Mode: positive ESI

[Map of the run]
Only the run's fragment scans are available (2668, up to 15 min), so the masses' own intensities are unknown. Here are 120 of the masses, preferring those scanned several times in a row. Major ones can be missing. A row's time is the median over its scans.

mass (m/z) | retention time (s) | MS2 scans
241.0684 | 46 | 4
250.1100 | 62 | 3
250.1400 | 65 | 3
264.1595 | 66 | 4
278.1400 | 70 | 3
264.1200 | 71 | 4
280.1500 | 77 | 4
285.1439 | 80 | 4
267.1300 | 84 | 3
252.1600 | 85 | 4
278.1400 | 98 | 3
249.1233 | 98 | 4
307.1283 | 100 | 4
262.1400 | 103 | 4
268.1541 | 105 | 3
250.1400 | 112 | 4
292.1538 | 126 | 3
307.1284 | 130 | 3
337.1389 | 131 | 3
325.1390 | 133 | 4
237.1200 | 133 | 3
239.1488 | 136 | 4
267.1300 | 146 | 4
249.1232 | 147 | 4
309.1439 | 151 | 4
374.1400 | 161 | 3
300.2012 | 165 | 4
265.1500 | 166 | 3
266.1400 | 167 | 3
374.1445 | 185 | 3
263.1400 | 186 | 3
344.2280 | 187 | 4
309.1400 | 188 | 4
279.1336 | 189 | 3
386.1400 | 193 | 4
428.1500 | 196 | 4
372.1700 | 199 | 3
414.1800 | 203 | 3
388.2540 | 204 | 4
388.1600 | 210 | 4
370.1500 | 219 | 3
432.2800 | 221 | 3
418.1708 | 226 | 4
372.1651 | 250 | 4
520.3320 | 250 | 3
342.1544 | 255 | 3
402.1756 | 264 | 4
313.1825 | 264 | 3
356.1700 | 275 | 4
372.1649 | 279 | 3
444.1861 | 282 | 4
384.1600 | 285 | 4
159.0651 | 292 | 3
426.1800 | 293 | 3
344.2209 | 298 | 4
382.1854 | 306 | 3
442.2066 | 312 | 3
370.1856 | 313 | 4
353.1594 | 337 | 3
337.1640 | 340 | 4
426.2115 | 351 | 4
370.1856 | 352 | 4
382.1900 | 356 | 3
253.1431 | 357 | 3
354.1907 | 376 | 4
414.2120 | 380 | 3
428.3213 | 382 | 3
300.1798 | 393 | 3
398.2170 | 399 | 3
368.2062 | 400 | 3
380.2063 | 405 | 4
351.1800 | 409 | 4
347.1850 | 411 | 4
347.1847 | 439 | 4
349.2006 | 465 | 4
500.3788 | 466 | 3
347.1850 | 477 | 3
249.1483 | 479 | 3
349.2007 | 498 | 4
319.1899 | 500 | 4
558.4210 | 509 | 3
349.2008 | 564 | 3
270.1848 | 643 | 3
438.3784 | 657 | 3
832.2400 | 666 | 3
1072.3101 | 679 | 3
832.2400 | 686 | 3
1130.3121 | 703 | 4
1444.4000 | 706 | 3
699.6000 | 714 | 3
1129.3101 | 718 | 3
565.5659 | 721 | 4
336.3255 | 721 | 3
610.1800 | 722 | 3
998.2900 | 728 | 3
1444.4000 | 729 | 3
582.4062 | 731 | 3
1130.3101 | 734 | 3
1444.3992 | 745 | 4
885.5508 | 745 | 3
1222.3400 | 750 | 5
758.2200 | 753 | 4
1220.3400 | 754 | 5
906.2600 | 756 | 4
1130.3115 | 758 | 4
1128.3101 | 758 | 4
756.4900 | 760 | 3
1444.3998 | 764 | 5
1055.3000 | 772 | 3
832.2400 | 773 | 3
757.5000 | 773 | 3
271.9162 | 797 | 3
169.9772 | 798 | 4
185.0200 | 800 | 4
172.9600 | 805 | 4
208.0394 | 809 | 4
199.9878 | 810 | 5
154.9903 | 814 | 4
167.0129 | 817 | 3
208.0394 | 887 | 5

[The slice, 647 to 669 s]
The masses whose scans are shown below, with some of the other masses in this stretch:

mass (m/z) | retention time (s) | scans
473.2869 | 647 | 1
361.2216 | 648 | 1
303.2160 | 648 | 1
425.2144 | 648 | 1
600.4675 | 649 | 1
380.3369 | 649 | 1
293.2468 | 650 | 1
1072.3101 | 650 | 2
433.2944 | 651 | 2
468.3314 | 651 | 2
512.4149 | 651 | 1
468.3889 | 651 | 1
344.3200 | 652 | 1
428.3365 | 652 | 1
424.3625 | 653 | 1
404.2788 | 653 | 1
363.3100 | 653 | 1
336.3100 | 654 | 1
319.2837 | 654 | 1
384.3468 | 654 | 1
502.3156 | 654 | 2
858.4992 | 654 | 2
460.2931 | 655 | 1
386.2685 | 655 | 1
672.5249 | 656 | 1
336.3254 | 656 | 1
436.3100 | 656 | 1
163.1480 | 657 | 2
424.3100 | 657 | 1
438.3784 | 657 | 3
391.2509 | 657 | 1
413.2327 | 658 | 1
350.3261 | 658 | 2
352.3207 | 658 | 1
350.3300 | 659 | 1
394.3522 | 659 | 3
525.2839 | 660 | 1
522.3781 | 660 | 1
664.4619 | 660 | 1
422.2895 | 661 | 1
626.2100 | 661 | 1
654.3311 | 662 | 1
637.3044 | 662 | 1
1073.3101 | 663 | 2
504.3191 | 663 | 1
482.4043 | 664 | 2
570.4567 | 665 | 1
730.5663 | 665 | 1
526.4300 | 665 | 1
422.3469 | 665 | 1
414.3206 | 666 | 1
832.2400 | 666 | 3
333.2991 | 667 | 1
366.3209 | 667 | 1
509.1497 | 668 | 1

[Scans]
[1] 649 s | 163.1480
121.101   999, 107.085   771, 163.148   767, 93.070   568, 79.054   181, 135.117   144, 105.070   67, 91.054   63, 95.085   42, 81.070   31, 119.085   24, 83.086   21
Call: Ion formula C12H19+; adduct and structure open. Confidence 1.00.
Peak formulas, by exact mass:
  79.054: C6H7+ loss of C6H12
  91.054: C7H7+ loss of C5H12
  93.070: C7H9+ loss of C5H10
  95.085: C7H11+ loss of C5H8
  105.070: C8H9+ loss of C4H10
  107.085: C8H11+ loss of C4H8
  121.101: C9H13+ loss of C3H6
  135.117: C10H15+ loss of C2H4
  163.148: C12H19+ precursor

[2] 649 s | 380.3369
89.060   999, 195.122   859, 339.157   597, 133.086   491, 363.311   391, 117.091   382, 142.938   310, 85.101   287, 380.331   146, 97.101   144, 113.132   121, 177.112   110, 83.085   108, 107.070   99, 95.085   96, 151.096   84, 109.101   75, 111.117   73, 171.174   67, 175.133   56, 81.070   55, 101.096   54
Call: [M+NH4]+ of C20H42O5; probably 3,6,9,12-Tetraoxatetracosan-1-ol, CCCCCCCCCCCCOCCOCCOCCOCCO or a near isomer. Confidence 0.78.
Peak formulas, by exact mass:
  81.070: C6H9+
  83.085: C6H11+
  85.101: C6H13+
  95.085: C7H11+
  97.101: C7H13+
  101.096: C6H13O+
  107.070: C4H11O3+
  109.101: C8H13+
  111.117: C8H15+
  113.132: C8H17+
  117.091: C6H13O2+
  151.096: C6H15O4+
  171.174: C11H23O+
  175.133: C9H19O3+
  195.122: C8H19O5+
  363.311: C20H43O5+ loss of NH3

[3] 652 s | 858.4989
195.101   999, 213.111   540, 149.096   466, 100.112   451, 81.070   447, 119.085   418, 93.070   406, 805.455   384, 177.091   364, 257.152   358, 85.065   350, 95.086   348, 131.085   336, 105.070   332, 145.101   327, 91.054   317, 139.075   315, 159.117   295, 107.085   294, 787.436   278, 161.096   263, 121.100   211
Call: Ion formula C47H72NO13+; adduct and structure open. Confidence 0.99.
Peak formulas, by exact mass:
  81.070: C6H9+
  85.065: C5H9O+
  91.054: C7H7+
  93.070: C7H9+
  95.086: C7H11+
  105.070: C8H9+
  107.085: C8H11+
  119.085: C9H11+
  121.100: C9H13+
  131.085: C10H11+
  139.075: C8H11O2+
  149.096: C10H13O+
  159.117: C12H15+
  161.096: C11H13O+
  177.091: C11H13O2+
  195.101: C11H15O3+
  213.111: C11H17O4+
  257.152: C17H21O2+

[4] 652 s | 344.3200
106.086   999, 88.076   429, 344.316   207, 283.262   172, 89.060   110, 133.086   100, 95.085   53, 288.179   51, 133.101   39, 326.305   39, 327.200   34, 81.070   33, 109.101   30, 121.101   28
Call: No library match. No formula scored well. Small ions: 133.086 C6H13O3+, 106.086 C4H12NO2+, 95.085 C7H11+, 89.060 C4H9O2+, 88.076 C4H10NO+.

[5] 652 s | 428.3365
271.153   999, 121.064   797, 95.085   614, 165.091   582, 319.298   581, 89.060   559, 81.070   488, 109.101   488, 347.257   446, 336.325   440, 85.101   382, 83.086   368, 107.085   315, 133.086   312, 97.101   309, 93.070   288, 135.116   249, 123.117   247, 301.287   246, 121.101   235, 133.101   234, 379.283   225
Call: Ion formula C24H46NO5+; adduct and structure open. Confidence 0.99.
Peak formulas, by exact mass:
  81.070: C6H9+
  83.086: C6H11+
  85.101: C6H13+
  93.070: C7H9+
  95.085: C7H11+
  97.101: C7H13+
  107.085: C8H11+
  109.101: C8H13+
  121.064: C8H9O+
  121.101: C9H13+
  123.117: C9H15+
  133.101: C10H13+
  135.116: C10H15+
  165.091: C10H13O2+
  271.153: C14H23O5+
  319.298: C22H39O+
  336.325: C22H42NO+ loss of C2H4O4
  347.257: C22H35O3+
  379.283: C23H39O4+

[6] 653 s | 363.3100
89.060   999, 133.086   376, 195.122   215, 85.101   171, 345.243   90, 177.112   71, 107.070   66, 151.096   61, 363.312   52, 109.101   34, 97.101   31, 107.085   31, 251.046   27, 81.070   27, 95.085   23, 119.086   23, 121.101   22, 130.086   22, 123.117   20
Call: Comes out with scan 2, and together they fit one molecule, C20H42O5, as [M+NH4]+ there and [M+H]+ here. So this ion is probably C20H43O5+.
Peak formulas, by exact mass:
  85.101: C6H13+
  107.070: C4H11O3+
  151.096: C6H15O4+
  195.122: C8H19O5+
  363.312: C20H43O5+ precursor

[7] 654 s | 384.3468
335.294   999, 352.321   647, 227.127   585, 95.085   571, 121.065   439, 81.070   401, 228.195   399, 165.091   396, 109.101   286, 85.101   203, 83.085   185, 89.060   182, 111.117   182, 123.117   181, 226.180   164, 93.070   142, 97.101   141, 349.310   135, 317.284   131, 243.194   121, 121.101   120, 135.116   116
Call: C23H46NO3+; most likely C23H45NO3 as [M+H]+. No structure assigned. Confidence 0.73.
Peak formulas, by exact mass:
  81.070: C6H9+
  83.085: C6H11+
  85.101: C6H13+
  93.070: C7H9+
  95.085: C7H11+
  97.101: C7H13+
  109.101: C8H13+
  111.117: C8H15+
  121.065: C8H9O+
  121.101: C9H13+
  123.117: C9H15+
  135.116: C10H15+
  165.091: C10H13O2+
  226.180: C13H24NO2+
  228.195: C13H26NO2+
  243.194: C14H27O3+
  317.284: C22H37O+
  335.294: C22H39O2+
  349.310: C23H41O2+ loss of H2O + NH3
  352.321: C22H42NO2+ loss of CH4O

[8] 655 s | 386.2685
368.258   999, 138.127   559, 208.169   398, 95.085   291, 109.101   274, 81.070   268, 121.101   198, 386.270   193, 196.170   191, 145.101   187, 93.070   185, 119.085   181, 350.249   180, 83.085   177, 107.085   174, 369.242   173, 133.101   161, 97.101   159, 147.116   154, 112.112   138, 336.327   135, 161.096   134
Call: Ion formula C24H36NO3+; adduct and structure open. Confidence 1.00.
Peak formulas, by exact mass:
  81.070: C6H9+
  83.085: C6H11+
  93.070: C7H9+
  95.085: C7H11+
  97.101: C7H13+
  107.085: C8H11+
  109.101: C8H13+
  112.112: C7H14N+
  119.085: C9H11+
  121.101: C9H13+
  133.101: C10H13+
  138.127: C9H16N+
  147.116: C11H15+
  161.096: C11H13O+
  196.170: C12H22NO+
  208.169: C13H22NO+
  368.258: C24H34NO2+ loss of H2O
  369.242: C24H33O3+ loss of NH3
  386.270: C24H36NO3+ precursor

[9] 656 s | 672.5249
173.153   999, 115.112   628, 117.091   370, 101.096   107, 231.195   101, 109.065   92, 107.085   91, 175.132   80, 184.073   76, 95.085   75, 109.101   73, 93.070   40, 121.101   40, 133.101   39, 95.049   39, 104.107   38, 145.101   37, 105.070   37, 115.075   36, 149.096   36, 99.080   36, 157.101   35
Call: C34H74NO11+; most likely C34H70O11 as [M+NH4]+. No structure assigned. Confidence 0.92. Class: Organooxygen compounds.
Ranked candidates for C34H70O11 [M+NH4]+:
  CCCCOC(C)COC(C)COC(C)COC(C)COC(C)COC(C)COC(C)COC(C)COC(C)COC(C)CO 0.15
  CCCCOCC(C)OCC(C)OCC(C)OCC(C)OCC(C)OCC(C)OCC(C)OCC(C)OCC(C)OCC(C)O (in silico) 0.12
  something else 0.73
Peak formulas, by exact mass:
  95.085: C7H11+
  101.096: C6H13O+
  107.085: C8H11+
  109.065: C7H9O+
  109.101: C8H13+
  115.112: C7H15O+
  117.091: C6H13O2+
  173.153: C10H21O2+
  175.132: C9H19O3+
  231.195: C13H27O3+

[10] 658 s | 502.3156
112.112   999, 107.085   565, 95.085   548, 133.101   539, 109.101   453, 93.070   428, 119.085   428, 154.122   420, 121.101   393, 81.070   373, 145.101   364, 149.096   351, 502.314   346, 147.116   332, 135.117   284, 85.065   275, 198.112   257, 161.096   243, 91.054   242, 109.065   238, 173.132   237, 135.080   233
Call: Ion formula C29H44NO6+; adduct and structure open. Confidence 0.99.
Peak formulas, by exact mass:
  81.070: C6H9+
  85.065: C5H9O+
  91.054: C7H7+
  93.070: C7H9+
  95.085: C7H11+
  107.085: C8H11+
  109.065: C7H9O+
  109.101: C8H13+
  112.112: C7H14N+
  119.085: C9H11+
  121.101: C9H13+
  133.101: C10H13+
  135.080: C9H11O+
  135.117: C10H15+
  147.116: C11H15+
  149.096: C10H13O+
  154.122: C9H16NO+
  161.096: C11H13O+
  173.132: C13H17+
  198.112: C10H16NO3+
  502.314: C29H44NO6+ precursor

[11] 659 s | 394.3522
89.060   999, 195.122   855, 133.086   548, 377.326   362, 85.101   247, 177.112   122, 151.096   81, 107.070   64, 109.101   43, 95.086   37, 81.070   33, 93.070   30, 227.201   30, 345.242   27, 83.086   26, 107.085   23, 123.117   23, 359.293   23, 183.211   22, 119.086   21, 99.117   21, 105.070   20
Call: C21H48NO5+; most likely C21H44O5 as [M+NH4]+. No structure assigned. Confidence 0.94.
Ranked candidates for C21H44O5 [M+NH4]+:
  2-[2-[2-(2-tridecoxyethoxy)ethoxy]ethoxy]ethanol, CCCCCCCCCCCCCOCCOCCOCCOCCO 0.13
  2-[2-[2-(2-tridecan-7-yloxyethoxy)ethoxy]ethoxy]ethanol, CCCCCCC(CCCCCC)OCCOCCOCCOCCO 0.06
  CCCCCCCCCCCC(C)OCCOCCOCCOCCO (in silico) 0.04
  something else 0.77
Peak formulas, by exact mass:
  85.101: C6H13+
  107.070: C4H11O3+
  109.101: C8H13+
  151.096: C6H15O4+
  195.122: C8H19O5+
  377.326: C21H45O5+ loss of NH3

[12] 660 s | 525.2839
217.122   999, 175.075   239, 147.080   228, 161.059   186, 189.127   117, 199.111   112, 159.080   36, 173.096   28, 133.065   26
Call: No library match. Tentative formulas, best first: C31H41O7+ 0.89. Under C31H41O7+: fragments: 217.122 C14H17O2+, 199.111 C14H15O+, 189.127 C13H17O+, 175.075 C11H11O2+, 161.059 C10H9O2+, 147.080 C10H11O+.

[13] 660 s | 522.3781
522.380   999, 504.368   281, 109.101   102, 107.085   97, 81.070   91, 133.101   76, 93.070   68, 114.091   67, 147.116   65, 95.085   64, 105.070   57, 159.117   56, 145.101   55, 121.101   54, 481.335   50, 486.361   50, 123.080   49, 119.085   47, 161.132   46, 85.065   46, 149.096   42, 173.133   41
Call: Ion formula C30H52NO6+; adduct and structure open. Confidence 1.00.
Peak formulas, by exact mass:
  81.070: C6H9+
  85.065: C5H9O+
  93.070: C7H9+
  95.085: C7H11+
  105.070: C8H9+
  107.085: C8H11+
  109.101: C8H13+
  114.091: C6H12NO+
  119.085: C9H11+
  121.101: C9H13+
  123.080: C8H11O+
  133.101: C10H13+
  147.116: C11H15+
  149.096: C10H13O+
  159.117: C12H15+
  161.132: C12H17+
  173.133: C13H17+
  504.368: C30H50NO5+ loss of H2O
  522.380: C30H52NO6+ precursor

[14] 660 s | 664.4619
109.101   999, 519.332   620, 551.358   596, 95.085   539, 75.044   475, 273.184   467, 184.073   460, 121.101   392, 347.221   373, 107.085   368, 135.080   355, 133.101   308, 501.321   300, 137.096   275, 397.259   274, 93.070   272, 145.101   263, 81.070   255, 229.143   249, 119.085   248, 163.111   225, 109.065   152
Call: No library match. No formula scored well. Small ions: 163.111 C11H15O+, 137.096 C9H13O+, 135.080 C9H11O+, 133.101 C10H13+, 121.101 C9H13+, 119.085 C9H11+, 109.101 C8H13+, 109.065 C7H9O+, 107.085 C8H11+, 95.085 C7H11+, 93.070 C7H9+, 81.070 C6H9+, 75.044 C3H7O2+.

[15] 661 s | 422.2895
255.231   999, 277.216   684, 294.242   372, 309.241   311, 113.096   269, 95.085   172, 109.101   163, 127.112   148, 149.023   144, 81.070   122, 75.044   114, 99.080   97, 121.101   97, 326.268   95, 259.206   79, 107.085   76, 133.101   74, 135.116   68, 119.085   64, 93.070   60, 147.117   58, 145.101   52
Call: Ion formula C24H40NO5+; adduct and structure open. Confidence 0.93.
Peak formulas, by exact mass:
  75.044: C3H7O2+
  81.070: C6H9+
  93.070: C7H9+
  95.085: C7H11+
  99.080: C6H11O+
  107.085: C8H11+
  109.101: C8H13+
  113.096: C7H13O+
  119.085: C9H11+
  121.101: C9H13+
  127.112: C8H15O+
  133.101: C10H13+
  135.116: C10H15+
  147.117: C11H15+
  149.023: C8H5O3+
  255.231: C16H31O2+
  259.206: C18H27O+
  277.216: C18H29O2+
  294.242: C18H32NO2+
  309.241: C19H33O3+
  326.268: C19H36NO3+ loss of C5H4O2

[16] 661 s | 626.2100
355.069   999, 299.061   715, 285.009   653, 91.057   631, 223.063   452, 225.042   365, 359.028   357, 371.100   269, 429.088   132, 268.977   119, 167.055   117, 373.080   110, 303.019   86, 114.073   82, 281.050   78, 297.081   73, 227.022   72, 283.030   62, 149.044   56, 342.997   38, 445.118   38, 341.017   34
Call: Likely siloxane background ion. Confidence 0.95.

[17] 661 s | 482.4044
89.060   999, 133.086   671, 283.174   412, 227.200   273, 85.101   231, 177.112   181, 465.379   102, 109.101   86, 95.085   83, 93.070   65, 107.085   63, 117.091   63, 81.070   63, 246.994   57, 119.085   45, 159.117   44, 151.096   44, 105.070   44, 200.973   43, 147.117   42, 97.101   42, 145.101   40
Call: C25H56NO7+; most likely C25H52O7 as [M+NH4]+. No structure assigned. Confidence 0.94.
Peak formulas, by exact mass:
  81.070: C6H9+
  85.101: C6H13+
  93.070: C7H9+
  95.085: C7H11+
  97.101: C7H13+
  105.070: C8H9+
  107.085: C8H11+
  109.101: C8H13+
  117.091: C6H13O2+
  119.085: C9H11+
  147.117: C11H15+
  151.096: C6H15O4+
  159.117: C12H15+
  227.200: C14H27O2+
  283.174: C12H27O7+
  465.379: C25H53O7+ loss of NH3

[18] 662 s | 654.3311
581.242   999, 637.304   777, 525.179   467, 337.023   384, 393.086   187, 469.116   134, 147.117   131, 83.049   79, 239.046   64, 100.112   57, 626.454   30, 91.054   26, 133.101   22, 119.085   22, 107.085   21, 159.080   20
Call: Tentatively CC(C)(C)c1ccc(OP2(=O)OCC3(CO2)COP(=O)(Oc2ccc(C(C)(C)C)cc2C(C)(C)C)OC3)c(C(C)(C)C)c1 (C33H50O8P2, [M+NH4]+). Confidence 0.66.
Ranked candidates for C33H50O8P2 [M+NH4]+:
  CC(C)(C)c1ccc(OP2(=O)OCC3(CO2)COP(=O)(Oc2ccc(C(C)(C)C)cc2C(C)(C)C)OC3)c(C(C)(C)C)c1 0.66
  something else 0.34
Peak formulas, by exact mass:
  83.049: C5H7O+
  147.117: C11H15+
  239.046: C11H12O4P+
  337.023: C11H15O8P2+
  393.086: C15H23O8P2+
  469.116: C21H27O8P2+
  525.179: C25H35O8P2+
  581.242: C29H43O8P2+ loss of C4H11N
  637.304: C33H51O8P2+ loss of NH3

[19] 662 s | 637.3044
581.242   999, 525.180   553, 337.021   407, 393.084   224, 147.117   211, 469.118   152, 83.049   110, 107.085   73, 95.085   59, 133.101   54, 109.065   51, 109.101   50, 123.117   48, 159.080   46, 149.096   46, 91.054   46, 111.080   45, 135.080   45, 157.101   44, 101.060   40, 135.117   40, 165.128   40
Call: Elutes with scan 18, and together they fit one molecule, C33H50O8P2, as [M+NH4]+ there and [M+H]+ here. Tentatively CC(C)(C)c1ccc(OP2(=O)OCC3(CO2)COP(=O)(Oc2ccc(C(C)(C)C)cc2C(C)(C)C)OC3)c(C(C)(C)C)c1 (C33H50O8P2, [M+H]+). Confidence 0.62.
Ranked candidates for C33H50O8P2 [M+H]+:
  CC(C)(C)c1ccc(OP2(=O)OCC3(CO2)COP(=O)(Oc2ccc(C(C)(C)C)cc2C(C)(C)C)OC3)c(C(C)(C)C)c1 0.62
  something else 0.38
Peak formulas, by exact mass:
  83.049: C5H7O+
  91.054: C7H7+
  95.085: C7H11+
  101.060: C5H9O2+
  107.085: C8H11+
  109.065: C7H9O+
  109.101: C8H13+
  111.080: C7H11O+
  123.117: C9H15+
  133.101: C10H13+
  135.080: C9H11O+
  135.117: C10H15+
  147.117: C11H15+
  149.096: C10H13O+
  157.101: C12H13+
  159.080: C11H11O+
  469.118: C21H27O8P2+
  525.180: C25H35O8P2+
  581.242: C29H43O8P2+ loss of C4H8

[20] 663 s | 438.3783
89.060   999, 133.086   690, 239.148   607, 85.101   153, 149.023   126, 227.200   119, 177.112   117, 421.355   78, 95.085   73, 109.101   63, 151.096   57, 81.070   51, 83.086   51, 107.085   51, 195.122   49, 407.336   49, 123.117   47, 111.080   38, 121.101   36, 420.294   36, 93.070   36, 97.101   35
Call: C23H52NO6+; most likely C23H48O6 as [M+NH4]+. No structure assigned. Confidence 0.94. Class: Organooxygen compounds.
Peak formulas, by exact mass:
  81.070: C6H9+
  83.086: C6H11+
  85.101: C6H13+
  95.085: C7H11+
  107.085: C8H11+
  109.101: C8H13+
  123.117: C9H15+
  151.096: C6H15O4+
  195.122: C8H19O5+
  227.200: C14H27O2+
  239.148: C10H23O6+
  407.336: C22H47O6+ loss of CH5N

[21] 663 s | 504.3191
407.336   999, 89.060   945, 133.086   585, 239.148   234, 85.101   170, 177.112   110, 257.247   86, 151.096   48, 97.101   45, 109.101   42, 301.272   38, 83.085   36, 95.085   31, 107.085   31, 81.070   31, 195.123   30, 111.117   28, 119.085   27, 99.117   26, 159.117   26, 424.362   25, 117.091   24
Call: [M+NH4]+ of C22H46O9S; probably C12-alkyl-5-ethoxy-sulfate, CCCCCCCCCCCCOCCOCCOCCOCCOCCOS(=O)(=O)O or a near isomer. Confidence 0.74. Class: Organic sulfuric acids and derivatives.
Peak formulas, by exact mass:
  85.101: C6H13+
  89.060: C4H9O2+
  97.101: C7H13+
  109.101: C8H13+
  133.086: C6H13O3+
  151.096: C6H15O4+
  177.112: C8H17O4+
  239.148: C10H23O6+
  257.247: C16H33O2+
  407.336: C22H47O6+ loss of H3NO3S

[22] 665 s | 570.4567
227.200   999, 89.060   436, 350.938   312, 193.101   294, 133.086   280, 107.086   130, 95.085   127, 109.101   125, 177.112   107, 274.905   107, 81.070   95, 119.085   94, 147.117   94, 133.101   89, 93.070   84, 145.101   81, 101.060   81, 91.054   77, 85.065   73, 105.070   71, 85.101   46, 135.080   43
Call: C29H64NO9+; most likely C29H60O9 as [M+NH4]+. No structure assigned. A better scan would help confirm this. Confidence 0.91.
Ranked candidates for C29H60O9 [M+NH4]+:
  CCCCCCCCCCCCCOCCOCCOCCOCCOCCOCCOCCOCCO 0.21
  CCCCCCCCCCCCOCCOCCOCCOCCOCCOCCOCCOCCOC 0.04
  CC(C)CCCCCCCCCCOCCOCCOCCOCCOCCOCCOCCOCCO 0.03
  something else 0.72
Peak formulas, by exact mass:
  81.070: C6H9+
  85.065: C5H9O+
  85.101: C6H13+
  89.060: C4H9O2+
  91.054: C7H7+
  93.070: C7H9+
  95.085: C7H11+
  101.060: C5H9O2+
  105.070: C8H9+
  107.086: C8H11+
  109.101: C8H13+
  119.085: C9H11+
  133.086: C6H13O3+
  133.101: C10H13+
  135.080: C9H11O+
  147.117: C11H15+
  177.112: C8H17O4+
  193.101: C15H13+
  227.200: C14H27O2+

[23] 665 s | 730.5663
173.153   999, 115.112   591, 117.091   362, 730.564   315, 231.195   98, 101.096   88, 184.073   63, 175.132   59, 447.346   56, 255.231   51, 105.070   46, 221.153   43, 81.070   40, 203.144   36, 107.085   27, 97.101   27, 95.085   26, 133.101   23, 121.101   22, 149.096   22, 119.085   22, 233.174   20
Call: C37H80NO12+; most likely C37H76O12 as [M+NH4]+. No structure assigned. Confidence 0.89. Class: Organooxygen compounds.
Ranked candidates for C37H76O12 [M+NH4]+:
  CCCCOCC(C)OCC(C)OCC(C)OCC(C)OCC(C)OCC(C)OCC(C)OCC(C)OCC(C)OCC(C)OCC(C)O 0.38
  CCCCOC(C)COC(C)COC(C)COC(C)COC(C)COC(C)COC(C)COC(C)COC(C)COC(C)COC(C)CO 0.13
  CCCCOCCCOCCCOCCCOCCCOCCCOCCCOCCCOCCCOCCCOCCCOCCCO 0.03
  something else 0.46
Peak formulas, by exact mass:
  81.070: C6H9+
  101.096: C6H13O+
  105.070: C8H9+
  115.112: C7H15O+
  117.091: C6H13O2+
  173.153: C10H21O2+
  175.132: C9H19O3+
  221.153: C14H21O2+
  231.195: C13H27O3+
  255.231: C16H31O2+
  730.564: C37H80NO12+ precursor

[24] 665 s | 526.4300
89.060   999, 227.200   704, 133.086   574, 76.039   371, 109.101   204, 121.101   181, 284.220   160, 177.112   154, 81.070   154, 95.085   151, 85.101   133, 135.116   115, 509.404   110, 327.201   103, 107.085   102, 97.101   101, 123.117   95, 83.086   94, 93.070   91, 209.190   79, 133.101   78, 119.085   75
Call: Ion formula C27H60NO8+; adduct and structure open. A better scan would help confirm this. Confidence 0.96.
Peak formulas, by exact mass:
  81.070: C6H9+
  83.086: C6H11+
  85.101: C6H13+
  93.070: C7H9+
  95.085: C7H11+
  97.101: C7H13+
  107.085: C8H11+
  109.101: C8H13+
  119.085: C9H11+
  121.101: C9H13+
  123.117: C9H15+
  133.101: C10H13+
  135.116: C10H15+
  209.190: C14H25O+
  227.200: C14H27O2+
  327.201: C14H31O8+
  509.404: C27H57O8+ loss of NH3

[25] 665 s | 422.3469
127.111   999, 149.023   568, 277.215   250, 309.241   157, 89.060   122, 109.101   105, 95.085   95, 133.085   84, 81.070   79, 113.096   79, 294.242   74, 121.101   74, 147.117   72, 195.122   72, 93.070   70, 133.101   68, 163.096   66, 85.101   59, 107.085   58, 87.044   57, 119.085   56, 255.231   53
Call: Ion formula probably C22H48NO6+. A better scan would help confirm this. Confidence 0.61.
Ranked candidates for C22H44O6 [M+NH4]+:
  2-[2-[2-(2-dodecoxyethoxy)ethoxy]ethoxy]ethyl acetate, CCCCCCCCCCCCOCCOCCOCCOCCOC(C)=O 0.12
  methyl 3-[2-[2-(2-dodecoxyethoxy)ethoxy]ethoxy]propanoate, CCCCCCCCCCCCOCCOCCOCCOCCC(=O)OC 0.08
  something else 0.80
Peak formulas, by exact mass:
  81.070: C6H9+
  85.101: C6H13+
  87.044: C4H7O2+
  93.070: C7H9+
  95.085: C7H11+
  107.085: C8H11+
  109.101: C8H13+
  113.096: C7H13O+
  119.085: C9H11+
  121.101: C9H13+
  127.111: C8H15O+
  133.101: C10H13+
  147.117: C11H15+
  163.096: C7H15O4+
  195.122: C8H19O5+
  309.241: C19H33O3+

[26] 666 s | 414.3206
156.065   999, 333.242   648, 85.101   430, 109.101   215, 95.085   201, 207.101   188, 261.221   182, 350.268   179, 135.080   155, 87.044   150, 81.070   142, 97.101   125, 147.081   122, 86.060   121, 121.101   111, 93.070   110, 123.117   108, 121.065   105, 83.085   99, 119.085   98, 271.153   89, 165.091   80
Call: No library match. Tentative formulas, best first: C23H44NO5+ 0.89. Under C23H44NO5+: assigned ions: 350.268 C21H36NO3+, 333.242 C21H33O3+, 271.153 C14H23O5+, 207.101 C12H15O3+, 165.091 C10H13O2+, 156.065 C7H10NO3+, 147.081 C10H11O+, 135.080 C9H11O+, 123.117 C9H15+, 121.101 C9H13+, 121.065 C8H9O+, 119.085 C9H11+, 109.101 C8H13+, 97.101 C7H13+, 95.085 C7H11+, 93.070 C7H9+, 87.044 C4H7O2+, 86.060 C4H8NO+, 85.101 C6H13+, 83.085 C6H11+, 81.070 C6H9+.

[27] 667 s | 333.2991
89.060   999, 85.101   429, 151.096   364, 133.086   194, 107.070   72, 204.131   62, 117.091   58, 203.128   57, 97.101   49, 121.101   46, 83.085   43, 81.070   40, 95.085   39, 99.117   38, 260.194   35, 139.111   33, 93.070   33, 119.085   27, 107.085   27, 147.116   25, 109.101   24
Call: [M+H]+ of C19H40O4; a weak lead is 2-[2-(2-tridecoxyethoxy)ethoxy]ethanol, CCCCCCCCCCCCCOCCOCCOCCO or something close to it. Confidence 0.59. Class: Organooxygen compounds.
Peak formulas, by exact mass:
  81.070: C6H9+
  83.085: C6H11+
  85.101: C6H13+
  97.101: C7H13+
  107.070: C4H11O3+
  117.091: C6H13O2+
  121.101: C9H13+
  151.096: C6H15O4+

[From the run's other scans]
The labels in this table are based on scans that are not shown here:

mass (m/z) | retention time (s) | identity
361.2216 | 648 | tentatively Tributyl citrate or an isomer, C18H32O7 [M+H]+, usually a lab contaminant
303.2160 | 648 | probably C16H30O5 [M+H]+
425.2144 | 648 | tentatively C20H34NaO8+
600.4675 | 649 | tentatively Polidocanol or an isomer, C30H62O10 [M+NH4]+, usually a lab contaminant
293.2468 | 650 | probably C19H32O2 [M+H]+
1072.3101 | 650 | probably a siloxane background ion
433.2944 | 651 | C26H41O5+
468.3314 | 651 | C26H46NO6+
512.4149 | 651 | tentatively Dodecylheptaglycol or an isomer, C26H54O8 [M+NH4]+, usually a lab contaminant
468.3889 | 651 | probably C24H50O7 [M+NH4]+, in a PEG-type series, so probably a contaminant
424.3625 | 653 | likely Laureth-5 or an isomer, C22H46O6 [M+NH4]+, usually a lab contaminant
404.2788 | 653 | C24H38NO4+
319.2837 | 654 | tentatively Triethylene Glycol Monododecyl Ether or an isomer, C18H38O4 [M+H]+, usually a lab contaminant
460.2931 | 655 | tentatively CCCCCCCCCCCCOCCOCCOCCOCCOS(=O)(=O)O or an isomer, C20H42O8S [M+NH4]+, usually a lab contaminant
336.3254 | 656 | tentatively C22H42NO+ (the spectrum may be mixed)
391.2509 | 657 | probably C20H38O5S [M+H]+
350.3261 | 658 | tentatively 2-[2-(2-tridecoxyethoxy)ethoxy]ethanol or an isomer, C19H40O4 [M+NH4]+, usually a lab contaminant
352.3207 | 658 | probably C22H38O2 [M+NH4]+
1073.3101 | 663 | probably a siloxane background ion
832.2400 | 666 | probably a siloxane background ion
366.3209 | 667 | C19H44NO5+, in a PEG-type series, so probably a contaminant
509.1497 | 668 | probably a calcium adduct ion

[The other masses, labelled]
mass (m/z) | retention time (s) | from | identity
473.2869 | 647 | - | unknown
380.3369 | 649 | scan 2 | likely 3,6,9,12-Tetraoxatetracosan-1-ol or an isomer, C20H42O5 [M+NH4]+, usually a lab contaminant
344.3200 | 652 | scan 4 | unknown
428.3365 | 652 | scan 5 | C24H46NO5+
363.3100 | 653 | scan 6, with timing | probably [M+H]+ of the molecule that gives 380.3369 (likely 3,6,9,12-Tetraoxatetracosan-1-ol or an isomer), usually a lab contaminant
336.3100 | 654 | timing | probably [M+NH4]+ of the molecule that gives 319.2837 (tentatively Triethylene Glycol Monododecyl Ether or an isomer), usually a lab contaminant
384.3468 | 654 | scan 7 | probably C23H45NO3 [M+H]+
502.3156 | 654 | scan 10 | C29H44NO6+
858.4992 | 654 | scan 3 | C47H72NO13+
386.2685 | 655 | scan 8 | C24H36NO3+
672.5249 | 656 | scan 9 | probably C34H70O11 [M+NH4]+
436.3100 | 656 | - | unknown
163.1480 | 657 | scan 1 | C12H19+
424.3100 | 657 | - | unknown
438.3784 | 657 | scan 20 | probably C23H48O6 [M+NH4]+, in a PEG-type series, so probably a contaminant
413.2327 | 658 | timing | probably [M+Na]+ of the molecule that gives 391.2509 (C20H38O5S)
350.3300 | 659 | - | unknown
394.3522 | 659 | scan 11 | probably C21H44O5 [M+NH4]+, in a PEG-type series, so probably a contaminant
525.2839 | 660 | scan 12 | unknown
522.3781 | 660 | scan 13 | C30H52NO6+
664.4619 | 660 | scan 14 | unknown
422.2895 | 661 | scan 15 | C24H40NO5+
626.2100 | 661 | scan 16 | probably a siloxane background ion
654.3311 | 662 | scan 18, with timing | probably [M+NH4]+ of the molecule that gives 637.3044 (C33H50O8P2), usually a lab contaminant
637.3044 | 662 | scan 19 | tentatively CC(C)(C)c1ccc(OP2(=O)OCC3(CO2)COP(=O)(Oc2ccc(C(C)(C)C)cc2C(C)(C)C)OC3)c(C(C)(C)C)c1, C33H50O8P2 [M+H]+, usually a lab contaminant
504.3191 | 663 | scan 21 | likely C12-alkyl-5-ethoxy-sulfate or an isomer, C22H46O9S [M+NH4]+, usually a lab contaminant
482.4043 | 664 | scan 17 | probably C25H52O7 [M+NH4]+, in a PEG-type series, so probably a contaminant
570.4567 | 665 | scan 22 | probably C29H60O9 [M+NH4]+, in a PEG-type series, so probably a contaminant
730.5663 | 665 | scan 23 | probably C37H76O12 [M+NH4]+
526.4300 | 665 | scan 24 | probably C27H60NO8+, in a PEG-type series, so probably a contaminant
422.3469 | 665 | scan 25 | tentatively C22H48NO6+
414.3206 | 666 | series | probably an ethoxylated polymer, one of a series with steps of C2H4O
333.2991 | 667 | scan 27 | tentatively 2-[2-(2-tridecoxyethoxy)ethoxy]ethanol or an isomer, C19H40O4 [M+H]+, usually a lab contaminant

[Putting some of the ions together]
- At 649 s, 2 masses probably come from one molecule, likely 3,6,9,12-Tetraoxatetracosan-1-ol or an isomer (C20H42O5), usually a lab contaminant: 380.3369 [M+NH4]+ and 363.3100 [M+H]+.
- At 654 s, 2 masses probably come from one molecule, tentatively Triethylene Glycol Monododecyl Ether or an isomer (C18H38O4), usually a lab contaminant: 319.2837 [M+H]+ and 336.3100 [M+NH4]+.
- At 657 s, 2 masses probably come from one molecule, C20H38O5S: 391.2509 [M+H]+ and 413.2327 [M+Na]+.
- At 662 s, 2 masses probably come from one molecule, tentatively CC(C)(C)c1ccc(OP2(=O)OCC3(CO2)COP(=O)(Oc2ccc(C(C)(C)C)cc2C(C)(C)C)OC3)c(C(C)(C)C)c1 (C33H50O8P2), usually a lab contaminant: 637.3044 [M+H]+ and 654.3311 [M+NH4]+.